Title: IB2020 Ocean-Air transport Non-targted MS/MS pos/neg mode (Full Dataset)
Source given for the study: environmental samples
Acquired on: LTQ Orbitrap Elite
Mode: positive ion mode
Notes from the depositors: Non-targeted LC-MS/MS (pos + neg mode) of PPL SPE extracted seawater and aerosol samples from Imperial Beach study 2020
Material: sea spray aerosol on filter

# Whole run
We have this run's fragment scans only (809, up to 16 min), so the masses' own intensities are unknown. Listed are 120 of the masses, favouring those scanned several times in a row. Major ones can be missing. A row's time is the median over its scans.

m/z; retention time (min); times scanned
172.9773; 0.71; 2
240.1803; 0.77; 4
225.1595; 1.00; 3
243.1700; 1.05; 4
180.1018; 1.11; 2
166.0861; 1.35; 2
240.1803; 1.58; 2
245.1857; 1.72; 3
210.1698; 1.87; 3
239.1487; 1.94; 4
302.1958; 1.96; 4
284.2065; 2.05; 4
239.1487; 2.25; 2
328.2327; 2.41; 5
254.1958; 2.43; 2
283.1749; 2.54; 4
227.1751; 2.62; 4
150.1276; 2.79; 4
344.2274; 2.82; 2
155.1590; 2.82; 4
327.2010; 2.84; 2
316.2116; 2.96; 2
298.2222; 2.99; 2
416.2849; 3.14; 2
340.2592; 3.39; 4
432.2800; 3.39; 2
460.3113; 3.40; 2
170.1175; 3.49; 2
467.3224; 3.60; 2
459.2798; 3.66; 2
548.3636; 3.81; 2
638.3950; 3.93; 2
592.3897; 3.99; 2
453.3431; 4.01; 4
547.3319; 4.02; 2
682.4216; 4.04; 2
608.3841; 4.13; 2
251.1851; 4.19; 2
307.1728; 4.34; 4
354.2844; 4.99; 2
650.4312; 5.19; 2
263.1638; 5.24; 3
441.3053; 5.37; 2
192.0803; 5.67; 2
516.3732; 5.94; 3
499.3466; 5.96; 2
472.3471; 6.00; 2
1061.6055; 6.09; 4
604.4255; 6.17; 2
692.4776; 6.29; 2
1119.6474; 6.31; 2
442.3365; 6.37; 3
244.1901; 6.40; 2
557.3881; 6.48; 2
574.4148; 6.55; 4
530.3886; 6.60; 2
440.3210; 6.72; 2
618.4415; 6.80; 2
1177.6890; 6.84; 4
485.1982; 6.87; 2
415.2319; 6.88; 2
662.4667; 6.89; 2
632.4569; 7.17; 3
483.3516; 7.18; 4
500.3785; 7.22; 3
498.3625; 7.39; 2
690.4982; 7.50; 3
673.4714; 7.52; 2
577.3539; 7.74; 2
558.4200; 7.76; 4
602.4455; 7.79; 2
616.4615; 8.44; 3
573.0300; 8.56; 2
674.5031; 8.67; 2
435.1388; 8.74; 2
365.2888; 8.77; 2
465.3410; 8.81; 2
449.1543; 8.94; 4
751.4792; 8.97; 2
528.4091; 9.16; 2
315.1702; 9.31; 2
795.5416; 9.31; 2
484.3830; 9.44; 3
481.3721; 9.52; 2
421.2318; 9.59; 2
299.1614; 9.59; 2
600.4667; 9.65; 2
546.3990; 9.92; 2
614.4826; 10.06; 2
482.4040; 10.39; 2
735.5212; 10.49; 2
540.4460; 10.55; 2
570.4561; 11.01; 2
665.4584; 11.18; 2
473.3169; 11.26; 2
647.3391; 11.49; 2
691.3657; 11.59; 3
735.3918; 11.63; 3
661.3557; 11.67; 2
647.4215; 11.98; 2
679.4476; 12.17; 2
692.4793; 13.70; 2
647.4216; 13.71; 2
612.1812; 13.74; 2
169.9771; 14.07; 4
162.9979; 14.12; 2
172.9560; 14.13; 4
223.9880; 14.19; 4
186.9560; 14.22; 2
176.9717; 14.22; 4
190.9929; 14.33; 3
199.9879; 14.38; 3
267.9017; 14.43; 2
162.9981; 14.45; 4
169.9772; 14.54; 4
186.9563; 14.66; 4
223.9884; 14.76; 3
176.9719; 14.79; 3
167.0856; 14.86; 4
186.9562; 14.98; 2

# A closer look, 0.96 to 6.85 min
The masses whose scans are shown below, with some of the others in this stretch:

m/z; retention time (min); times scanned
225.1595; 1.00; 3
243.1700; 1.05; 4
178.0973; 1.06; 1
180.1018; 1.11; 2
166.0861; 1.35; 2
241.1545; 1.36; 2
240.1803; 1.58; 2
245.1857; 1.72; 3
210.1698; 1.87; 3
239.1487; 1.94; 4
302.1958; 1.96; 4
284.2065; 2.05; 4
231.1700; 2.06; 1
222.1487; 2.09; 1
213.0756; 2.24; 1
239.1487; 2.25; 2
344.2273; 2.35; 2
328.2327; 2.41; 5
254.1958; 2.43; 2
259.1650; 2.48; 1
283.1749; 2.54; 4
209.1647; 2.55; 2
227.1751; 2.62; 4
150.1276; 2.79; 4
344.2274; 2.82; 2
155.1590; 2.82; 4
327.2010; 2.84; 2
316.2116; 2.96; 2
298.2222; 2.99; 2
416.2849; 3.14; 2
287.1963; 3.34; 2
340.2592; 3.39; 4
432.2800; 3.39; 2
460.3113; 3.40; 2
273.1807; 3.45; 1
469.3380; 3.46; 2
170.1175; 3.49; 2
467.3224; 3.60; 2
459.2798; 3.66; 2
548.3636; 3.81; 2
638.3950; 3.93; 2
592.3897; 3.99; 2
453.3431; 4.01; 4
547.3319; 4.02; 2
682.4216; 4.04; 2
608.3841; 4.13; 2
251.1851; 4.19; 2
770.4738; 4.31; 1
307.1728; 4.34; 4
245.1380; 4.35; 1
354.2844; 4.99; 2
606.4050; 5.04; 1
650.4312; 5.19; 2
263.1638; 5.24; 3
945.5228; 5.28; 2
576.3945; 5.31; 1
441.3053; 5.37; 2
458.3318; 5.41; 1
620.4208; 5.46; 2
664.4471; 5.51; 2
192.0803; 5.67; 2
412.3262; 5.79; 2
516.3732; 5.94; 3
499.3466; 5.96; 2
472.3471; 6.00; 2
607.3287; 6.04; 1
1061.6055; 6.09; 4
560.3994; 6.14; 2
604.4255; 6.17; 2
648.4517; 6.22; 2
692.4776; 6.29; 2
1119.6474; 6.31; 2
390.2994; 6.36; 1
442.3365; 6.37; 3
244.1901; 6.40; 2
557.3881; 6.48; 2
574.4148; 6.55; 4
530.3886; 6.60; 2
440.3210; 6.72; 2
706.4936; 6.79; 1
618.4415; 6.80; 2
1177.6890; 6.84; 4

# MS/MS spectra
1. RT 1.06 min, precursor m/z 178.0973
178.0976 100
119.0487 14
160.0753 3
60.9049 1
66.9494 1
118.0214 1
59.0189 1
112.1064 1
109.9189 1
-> Ion C9H12N3O+, likely [M+H]+ of C9H11N3O; structure open.

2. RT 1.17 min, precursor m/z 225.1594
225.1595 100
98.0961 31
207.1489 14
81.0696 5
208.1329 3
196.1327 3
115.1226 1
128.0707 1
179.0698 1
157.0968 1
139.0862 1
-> Composition C12H21N2O2+; not identified further.

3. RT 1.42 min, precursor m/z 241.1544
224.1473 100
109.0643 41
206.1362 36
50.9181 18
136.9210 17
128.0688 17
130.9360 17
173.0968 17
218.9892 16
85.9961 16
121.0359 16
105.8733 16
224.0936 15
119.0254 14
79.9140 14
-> Composition C12H21N2O3+; not identified further. A better scan would help confirm this. Much of the strong signal is not assigned to this ion.

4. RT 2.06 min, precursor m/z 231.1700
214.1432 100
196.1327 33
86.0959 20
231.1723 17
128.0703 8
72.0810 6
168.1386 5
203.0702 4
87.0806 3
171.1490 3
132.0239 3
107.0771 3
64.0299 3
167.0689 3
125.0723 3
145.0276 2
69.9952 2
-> Ion C11H23N2O3+, likely [M+H]+ of C11H22N2O3; structure open.
Possible structures for C11H22N2O3 [M+H]+ (probability): NCCCCCNC(=O)CCCCC(=O)O (in silico) (15%) | NCCCCNC(=O)CCCCCC(=O)O (in silico) (5%) | none of these (80%)

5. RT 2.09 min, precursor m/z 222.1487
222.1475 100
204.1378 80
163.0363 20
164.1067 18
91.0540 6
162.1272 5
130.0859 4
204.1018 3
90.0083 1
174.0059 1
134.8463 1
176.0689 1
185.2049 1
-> Assigned product ions: 204.1378 C13H18NO+, 164.1067 C10H14NO+, 91.0540 C7H7+. Composition C13H20NO2+; not identified further.

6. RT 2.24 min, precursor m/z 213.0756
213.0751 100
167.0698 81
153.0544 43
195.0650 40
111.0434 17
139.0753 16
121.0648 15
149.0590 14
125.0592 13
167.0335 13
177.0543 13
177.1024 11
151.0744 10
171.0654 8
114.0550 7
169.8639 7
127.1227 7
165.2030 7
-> Assigned ions: 195.0650 C10H11O4+, 167.0698 C9H11O3+, 153.0544 C8H9O3+, 139.0753 C8H11O2+, 121.0648 C8H9O+, 111.0434 C6H7O2+. Ion C10H13O5+, likely [M+H]+ of C10H12O5; structure open.

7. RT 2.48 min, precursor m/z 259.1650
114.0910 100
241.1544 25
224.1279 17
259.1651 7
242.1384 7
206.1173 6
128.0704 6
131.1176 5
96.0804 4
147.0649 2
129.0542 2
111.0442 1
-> Ion C12H23N2O4+, likely [M+H]+ of C12H22N2O4; structure open. Class: Fatty Acyls.
Possible structures for C12H22N2O4 [M+H]+ (probability): NC(=O)CCCCCNC(=O)CCCCC(=O)O (in silico) (15%) | none of these (85%)

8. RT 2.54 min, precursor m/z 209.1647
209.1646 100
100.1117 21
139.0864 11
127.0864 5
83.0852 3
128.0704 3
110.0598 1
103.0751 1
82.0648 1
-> Composition C12H21N2O+; not identified further.

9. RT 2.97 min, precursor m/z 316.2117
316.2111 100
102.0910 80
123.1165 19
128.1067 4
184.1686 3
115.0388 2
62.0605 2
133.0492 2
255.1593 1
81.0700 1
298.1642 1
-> Ion C16H30NO5+, likely [M+H]+ of C16H29NO5; structure open.
Possible structures for C16H29NO5 [M+H]+ (probability): COC(=O)CCC(=O)OCCN1C(C)(C)CC(O)CC1(C)C (11%) | CC1(C)CC(OC(=O)CCCC(=O)O)CC(C)(C)N1CCO (in silico) (3%) | COC(=O)CCC(=O)OC1CC(C)(C)N(CCO)C(C)(C)C1 (in silico) (3%) | none of these (83%)

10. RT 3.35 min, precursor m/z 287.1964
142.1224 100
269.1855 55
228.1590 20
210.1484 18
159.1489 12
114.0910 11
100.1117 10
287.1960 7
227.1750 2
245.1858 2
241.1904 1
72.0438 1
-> Peaks explained: 269.1855 C14H25N2O3+, 228.1590 C12H22NO3+, 142.1224 C8H16NO+. Ion C14H27N2O4+, likely [M+H]+ of C14H26N2O4; structure open.
Possible structures for C14H26N2O4 [M+H]+ (probability): CC(=O)NCCCCCCNC(=O)CCCCC(=O)O (in silico) (17%) | none of these (83%)

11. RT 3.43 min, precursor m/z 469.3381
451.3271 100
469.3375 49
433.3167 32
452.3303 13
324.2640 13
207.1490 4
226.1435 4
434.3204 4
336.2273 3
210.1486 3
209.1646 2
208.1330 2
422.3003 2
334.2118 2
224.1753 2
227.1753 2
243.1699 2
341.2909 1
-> Fragments: 451.3271 C24H43N4O4+, 433.3167 C24H41N4O3+. Ion C24H45N4O5+, likely [M+H]+ of C24H44N4O5; structure open.

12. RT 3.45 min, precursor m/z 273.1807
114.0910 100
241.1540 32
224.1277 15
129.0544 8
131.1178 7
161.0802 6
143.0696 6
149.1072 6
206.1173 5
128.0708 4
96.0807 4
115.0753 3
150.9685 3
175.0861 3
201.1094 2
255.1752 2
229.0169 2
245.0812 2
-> Fragments: 241.1540 C12H21N2O3+, 224.1277 C12H18NO3+, 161.0802 C7H13O4+, 131.1178 C6H15N2O+, 129.0544 C6H9O3+, 114.0910 C6H12NO+. Composition C13H25N2O4+; not identified further.

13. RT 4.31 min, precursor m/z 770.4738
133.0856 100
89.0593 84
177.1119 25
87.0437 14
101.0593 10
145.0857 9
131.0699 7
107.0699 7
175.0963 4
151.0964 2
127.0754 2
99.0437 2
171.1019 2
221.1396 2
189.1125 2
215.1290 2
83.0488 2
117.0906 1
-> Assigned ions: 133.0856 C6H13O3+, 89.0593 C4H9O2+. Ion C33H72NO18+, likely [M+NH4]+ of C33H68O18; structure open.
Possible structures for C33H68O18 [M+NH4]+ (probability): OCCOCCOCCOCCOCCOCC(COCCOCCOCCOCCOCCO)OCCOCCOCCOCCOCCO (13%) | none of these (87%)

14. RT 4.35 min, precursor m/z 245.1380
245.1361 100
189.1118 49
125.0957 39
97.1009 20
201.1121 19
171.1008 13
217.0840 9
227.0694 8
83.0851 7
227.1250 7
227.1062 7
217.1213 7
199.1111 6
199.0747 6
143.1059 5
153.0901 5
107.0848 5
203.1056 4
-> Composition C12H21O5+; not identified further.

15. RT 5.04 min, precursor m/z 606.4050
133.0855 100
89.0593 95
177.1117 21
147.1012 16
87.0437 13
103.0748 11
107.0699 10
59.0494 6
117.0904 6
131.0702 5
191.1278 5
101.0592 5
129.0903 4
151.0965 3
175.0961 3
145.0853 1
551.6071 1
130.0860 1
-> Fragments: 177.1117 C8H17O4+, 133.0855 C6H13O3+, 89.0593 C4H9O2+. Ion C27H60NO13+, likely [M+NH4]+ of C27H56O13; structure open.

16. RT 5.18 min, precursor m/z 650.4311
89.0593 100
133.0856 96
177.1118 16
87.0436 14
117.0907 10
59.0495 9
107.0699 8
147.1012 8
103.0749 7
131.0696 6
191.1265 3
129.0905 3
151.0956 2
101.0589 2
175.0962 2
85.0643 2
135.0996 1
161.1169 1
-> Ion C29H64NO14+, likely [M+NH4]+ of C29H60O14; structure open.

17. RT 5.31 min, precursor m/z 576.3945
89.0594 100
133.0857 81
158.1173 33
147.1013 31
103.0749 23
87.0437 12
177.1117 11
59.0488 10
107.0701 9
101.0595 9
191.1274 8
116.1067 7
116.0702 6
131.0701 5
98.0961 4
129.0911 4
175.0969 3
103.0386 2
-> Composition C26H58NO12+; not identified further. Class: Organooxygen compounds.

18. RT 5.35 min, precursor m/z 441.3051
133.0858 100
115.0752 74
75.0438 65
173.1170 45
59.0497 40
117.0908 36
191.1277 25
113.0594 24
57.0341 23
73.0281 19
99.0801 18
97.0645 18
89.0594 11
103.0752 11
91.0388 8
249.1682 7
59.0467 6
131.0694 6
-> Ion C21H45O9+, likely [M+H]+ of C21H44O9; structure open. Class: Organooxygen compounds.

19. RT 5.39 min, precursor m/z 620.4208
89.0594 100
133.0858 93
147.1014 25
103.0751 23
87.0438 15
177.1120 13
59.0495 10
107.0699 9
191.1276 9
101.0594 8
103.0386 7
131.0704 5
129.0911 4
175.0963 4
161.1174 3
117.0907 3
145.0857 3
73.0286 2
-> Ion C28H62NO13+, likely [M+NH4]+ of C28H58O13; structure open.

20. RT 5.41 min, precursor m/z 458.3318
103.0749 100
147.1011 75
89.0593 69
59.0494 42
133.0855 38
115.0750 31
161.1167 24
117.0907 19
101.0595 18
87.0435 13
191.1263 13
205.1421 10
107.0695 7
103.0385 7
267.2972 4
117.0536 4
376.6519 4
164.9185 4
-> Comes out with scan 18, and together they fit one molecule, C21H44O9, as [M+H]+ there and [M+NH4]+ here. So this ion is probably C21H48NO9+.
Possible structures for C21H44O9 [M+NH4]+ (probability): CCCCOCCOCCOCCOCCOCCOCCOCCOCCOC (17%) | none of these (83%)

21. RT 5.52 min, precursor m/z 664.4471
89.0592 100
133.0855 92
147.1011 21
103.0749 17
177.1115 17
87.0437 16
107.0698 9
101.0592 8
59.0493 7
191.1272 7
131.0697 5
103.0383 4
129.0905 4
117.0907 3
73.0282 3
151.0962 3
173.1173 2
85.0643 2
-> Ion C30H66NO14+, likely [M+NH4]+ of C30H62O14; structure open.

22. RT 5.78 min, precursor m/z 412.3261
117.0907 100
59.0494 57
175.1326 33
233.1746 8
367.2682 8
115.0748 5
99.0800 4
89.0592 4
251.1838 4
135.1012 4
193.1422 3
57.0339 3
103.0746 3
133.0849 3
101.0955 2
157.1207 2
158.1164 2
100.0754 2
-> Fragments: 175.1326 C9H19O3+, 117.0907 C6H13O2+, 59.0494 C3H7O+. Ion C20H46NO7+, likely [M+NH4]+ of C20H42O7; structure open.
Possible structures for C20H42O7 [M+NH4]+ (probability): CCOC(C)COC(C)COC(C)COC(C)COC(C)COC(C)CO (24%) | CCOCC(C)OCC(C)OCC(C)OCC(C)OCC(C)OCC(C)O (20%) | none of these (56%)

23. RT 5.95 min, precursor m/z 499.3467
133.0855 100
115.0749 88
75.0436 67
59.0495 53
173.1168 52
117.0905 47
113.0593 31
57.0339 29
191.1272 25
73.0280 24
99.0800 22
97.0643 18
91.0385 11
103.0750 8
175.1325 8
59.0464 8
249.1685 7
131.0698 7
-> Assigned ions: 133.0855 C6H13O3+, 115.0749 C6H11O2+. Composition C24H51O10+; not identified further.

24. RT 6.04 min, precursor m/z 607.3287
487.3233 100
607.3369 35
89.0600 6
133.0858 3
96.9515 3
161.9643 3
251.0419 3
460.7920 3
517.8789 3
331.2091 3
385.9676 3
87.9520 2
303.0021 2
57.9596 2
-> Ion C27H52NaO13+, likely [M+Na]+ of C27H52O13; structure open. This ion alone may not settle the call.

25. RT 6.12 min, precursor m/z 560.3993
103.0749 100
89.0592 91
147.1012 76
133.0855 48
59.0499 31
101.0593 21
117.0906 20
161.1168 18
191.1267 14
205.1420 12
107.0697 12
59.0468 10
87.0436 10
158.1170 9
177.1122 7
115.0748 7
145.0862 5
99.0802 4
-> Fragment formulas: 147.1012 C7H15O3+, 103.0749 C5H11O2+, 89.0592 C4H9O2+. Ion C26H58NO11+, likely [M+NH4]+ of C26H54O11; structure open. Class: Organooxygen compounds.

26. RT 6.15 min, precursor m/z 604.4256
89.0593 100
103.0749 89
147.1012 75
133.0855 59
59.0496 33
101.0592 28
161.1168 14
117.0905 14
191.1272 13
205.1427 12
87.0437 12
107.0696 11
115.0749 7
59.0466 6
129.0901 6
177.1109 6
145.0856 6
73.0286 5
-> Fragment formulas: 147.1012 C7H15O3+, 103.0749 C5H11O2+, 89.0593 C4H9O2+. Ion C28H62NO12+, likely [M+NH4]+ of C28H58O12; structure open.

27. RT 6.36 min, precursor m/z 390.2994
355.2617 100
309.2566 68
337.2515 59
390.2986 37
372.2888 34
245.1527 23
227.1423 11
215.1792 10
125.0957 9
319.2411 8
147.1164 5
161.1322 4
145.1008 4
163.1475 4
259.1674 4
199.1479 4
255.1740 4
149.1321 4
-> Assigned ions: 355.2617 C24H35O2+, 337.2515 C24H33O+, 309.2566 C23H33+. Composition C24H40NO3+; not identified further.

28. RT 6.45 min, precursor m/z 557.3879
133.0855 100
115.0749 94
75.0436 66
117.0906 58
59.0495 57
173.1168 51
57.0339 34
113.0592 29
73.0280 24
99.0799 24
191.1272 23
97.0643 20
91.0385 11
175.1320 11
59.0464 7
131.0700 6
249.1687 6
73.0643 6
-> Peaks explained: 133.0855 C6H13O3+, 115.0749 C6H11O2+, 75.0436 C3H7O2+. Composition C27H57O11+; not identified further.

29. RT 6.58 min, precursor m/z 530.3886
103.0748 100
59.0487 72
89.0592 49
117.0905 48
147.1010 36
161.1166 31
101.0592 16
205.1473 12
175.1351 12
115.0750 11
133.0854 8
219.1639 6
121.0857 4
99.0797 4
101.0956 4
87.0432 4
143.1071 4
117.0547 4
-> Assigned product ions: 103.0748 C5H11O2+, 89.0592 C4H9O2+, 59.0487 C3H7O+. Ion C25H56NO10+, likely [M+NH4]+ of C25H52O10; structure open. Class: Organooxygen compounds.
Possible structures for C25H52O10 [M+NH4]+ (probability): CC(CO)OCC(C)OCC(C)OCC(C)OCC(C)OCC(C)OCC(C)OCCOCCO (in silico) (13%) | none of these (87%)

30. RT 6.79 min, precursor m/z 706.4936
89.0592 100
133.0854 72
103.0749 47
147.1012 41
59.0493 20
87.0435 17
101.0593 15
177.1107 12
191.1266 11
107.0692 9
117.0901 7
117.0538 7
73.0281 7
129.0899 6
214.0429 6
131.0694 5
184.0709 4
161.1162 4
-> Assigned ions: 147.1012 C7H15O3+, 133.0854 C6H13O3+, 103.0749 C5H11O2+, 89.0592 C4H9O2+, 87.0435 C4H7O2+, 59.0493 C3H7O+. Ion formula probably C33H72NO14+.
Possible structures for C33H68O14 [M+NH4]+ (probability): CCCCCCOCCOCCOCCOCCOCCOCCOCCOCCOCCOCCOCCOCCOCCOC (in silico) (12%) | none of these (88%)

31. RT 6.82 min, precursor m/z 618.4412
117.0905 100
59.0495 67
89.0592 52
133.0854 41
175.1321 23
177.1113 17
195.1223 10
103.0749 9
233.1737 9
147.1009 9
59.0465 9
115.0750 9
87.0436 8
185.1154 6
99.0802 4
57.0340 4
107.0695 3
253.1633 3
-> Assigned ions: 133.0854 C6H13O3+, 117.0905 C6H13O2+, 89.0592 C4H9O2+, 59.0495 C3H7O+. Ion C29H64NO12+, likely [M+NH4]+ of C29H60O12; structure open.
Possible structures for C29H60O12 [M+NH4]+ (probability): CC(CO)OCC(C)OCC(C)OCC(C)OCC(C)OCC(C)OCC(C)OCCOCCOCCOCCO (in silico) (19%) | none of these (81%)

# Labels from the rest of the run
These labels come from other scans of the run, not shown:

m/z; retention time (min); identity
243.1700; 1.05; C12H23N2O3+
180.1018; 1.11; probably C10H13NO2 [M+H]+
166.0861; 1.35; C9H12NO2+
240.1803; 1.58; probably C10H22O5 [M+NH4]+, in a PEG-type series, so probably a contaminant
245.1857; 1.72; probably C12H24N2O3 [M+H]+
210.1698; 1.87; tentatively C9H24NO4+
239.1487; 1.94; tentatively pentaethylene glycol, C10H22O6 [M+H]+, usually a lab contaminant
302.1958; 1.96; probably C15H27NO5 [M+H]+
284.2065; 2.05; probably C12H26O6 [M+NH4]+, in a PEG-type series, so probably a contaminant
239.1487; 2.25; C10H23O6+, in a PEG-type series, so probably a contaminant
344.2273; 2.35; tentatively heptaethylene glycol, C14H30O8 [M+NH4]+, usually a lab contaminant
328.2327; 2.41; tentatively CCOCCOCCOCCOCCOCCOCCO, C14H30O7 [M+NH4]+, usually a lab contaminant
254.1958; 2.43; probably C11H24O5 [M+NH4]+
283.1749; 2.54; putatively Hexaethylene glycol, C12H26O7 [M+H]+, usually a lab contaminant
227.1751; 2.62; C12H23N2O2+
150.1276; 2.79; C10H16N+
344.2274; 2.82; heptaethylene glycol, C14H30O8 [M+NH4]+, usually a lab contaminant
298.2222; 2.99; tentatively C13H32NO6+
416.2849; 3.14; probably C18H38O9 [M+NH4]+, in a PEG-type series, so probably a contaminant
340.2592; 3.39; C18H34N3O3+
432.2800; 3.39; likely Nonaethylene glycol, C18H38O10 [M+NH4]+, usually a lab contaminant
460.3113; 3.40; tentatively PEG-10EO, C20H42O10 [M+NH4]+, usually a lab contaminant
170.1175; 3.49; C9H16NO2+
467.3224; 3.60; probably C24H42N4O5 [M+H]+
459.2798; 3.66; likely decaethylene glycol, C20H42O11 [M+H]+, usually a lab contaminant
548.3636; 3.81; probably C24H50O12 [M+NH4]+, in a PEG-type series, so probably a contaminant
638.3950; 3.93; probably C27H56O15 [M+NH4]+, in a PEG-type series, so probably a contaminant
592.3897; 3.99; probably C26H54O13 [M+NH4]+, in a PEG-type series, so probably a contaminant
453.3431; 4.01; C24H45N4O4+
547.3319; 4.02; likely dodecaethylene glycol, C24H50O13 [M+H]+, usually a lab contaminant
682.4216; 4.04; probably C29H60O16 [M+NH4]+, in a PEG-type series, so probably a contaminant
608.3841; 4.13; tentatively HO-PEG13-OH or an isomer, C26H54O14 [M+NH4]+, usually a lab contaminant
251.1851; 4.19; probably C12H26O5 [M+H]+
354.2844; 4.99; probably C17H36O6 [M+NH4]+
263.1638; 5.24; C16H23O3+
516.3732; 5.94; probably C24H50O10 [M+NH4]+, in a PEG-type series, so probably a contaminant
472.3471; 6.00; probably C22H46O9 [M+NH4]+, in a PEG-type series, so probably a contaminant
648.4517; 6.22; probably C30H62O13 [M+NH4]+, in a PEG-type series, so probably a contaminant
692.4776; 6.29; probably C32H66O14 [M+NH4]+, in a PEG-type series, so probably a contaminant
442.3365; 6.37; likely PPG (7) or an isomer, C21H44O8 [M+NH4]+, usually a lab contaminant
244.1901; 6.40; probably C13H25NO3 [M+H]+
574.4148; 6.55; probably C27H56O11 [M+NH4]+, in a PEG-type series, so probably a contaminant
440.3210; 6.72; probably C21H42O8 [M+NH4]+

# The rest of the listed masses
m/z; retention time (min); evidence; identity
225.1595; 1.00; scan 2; C12H21N2O2+
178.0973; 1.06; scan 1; probably C9H11N3O [M+H]+
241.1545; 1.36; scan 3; probably C12H21N2O3+ (the spectrum may be mixed)
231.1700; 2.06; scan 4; probably C11H22N2O3 [M+H]+
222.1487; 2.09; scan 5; C13H20NO2+
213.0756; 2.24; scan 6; probably C10H12O5 [M+H]+
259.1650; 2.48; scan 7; probably C12H22N2O4 [M+H]+
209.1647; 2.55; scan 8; C12H21N2O+
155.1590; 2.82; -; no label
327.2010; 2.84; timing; probably [M+H]+ of the molecule that gives 344.2274 (heptaethylene glycol), usually a lab contaminant
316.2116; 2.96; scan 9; probably C16H29NO5 [M+H]+
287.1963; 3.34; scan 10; probably C14H26N2O4 [M+H]+
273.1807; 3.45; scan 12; C13H25N2O4+
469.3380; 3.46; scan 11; probably C24H44N4O5 [M+H]+
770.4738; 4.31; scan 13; probably C33H68O18 [M+NH4]+, in a PEG-type series, so probably a contaminant
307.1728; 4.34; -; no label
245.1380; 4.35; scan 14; C12H21O5+
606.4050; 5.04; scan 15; probably C27H56O13 [M+NH4]+
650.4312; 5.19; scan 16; probably C29H60O14 [M+NH4]+
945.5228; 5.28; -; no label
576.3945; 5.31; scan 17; C26H58NO12+
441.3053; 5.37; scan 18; probably C21H44O9 [M+H]+
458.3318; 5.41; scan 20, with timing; probably [M+NH4]+ of the molecule that gives 441.3053 (C21H44O9)
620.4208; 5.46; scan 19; probably C28H58O13 [M+NH4]+
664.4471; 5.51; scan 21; probably C30H62O14 [M+NH4]+
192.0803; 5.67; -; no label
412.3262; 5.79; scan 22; probably C20H42O7 [M+NH4]+
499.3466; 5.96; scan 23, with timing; probably [M+H]+ of the molecule that gives 516.3732 (C24H50O10), in a PEG-type series, so probably a contaminant
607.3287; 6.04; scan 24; probably C27H52O13 [M+Na]+
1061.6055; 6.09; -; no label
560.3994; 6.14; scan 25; probably C26H54O11 [M+NH4]+, in a PEG-type series, so probably a contaminant
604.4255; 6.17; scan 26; probably C28H58O12 [M+NH4]+, in a PEG-type series, so probably a contaminant
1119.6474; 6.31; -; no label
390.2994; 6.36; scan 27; C24H40NO3+
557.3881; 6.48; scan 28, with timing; probably [M+H]+ of the molecule that gives 574.4148 (C27H56O11), in a PEG-type series, so probably a contaminant
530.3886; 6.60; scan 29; probably C25H52O10 [M+NH4]+, in a PEG-type series, so probably a contaminant
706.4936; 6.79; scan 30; tentatively C33H72NO14+, in a PEG-type series, so probably a contaminant
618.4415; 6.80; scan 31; probably C29H60O12 [M+NH4]+, in a PEG-type series, so probably a contaminant
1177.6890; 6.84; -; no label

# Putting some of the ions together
- At 2.82 min, 2 masses probably come from one molecule, heptaethylene glycol (C14H30O8), usually a lab contaminant: 344.2274 [M+NH4]+ and 327.2010 [M+H]+.
- At 5.37 min, 2 masses probably come from one molecule, C21H44O9: 441.3053 [M+H]+ and 458.3318 [M+NH4]+.
- At 5.94 min, 2 masses probably come from one molecule, C24H50O10, in a PEG-type series, so probably a contaminant: 516.3732 [M+NH4]+ and 499.3466 [M+H]+.
- At 6.55 min, 2 masses probably come from one molecule, C27H56O11, in a PEG-type series, so probably a contaminant: 574.4148 [M+NH4]+ and 557.3881 [M+H]+.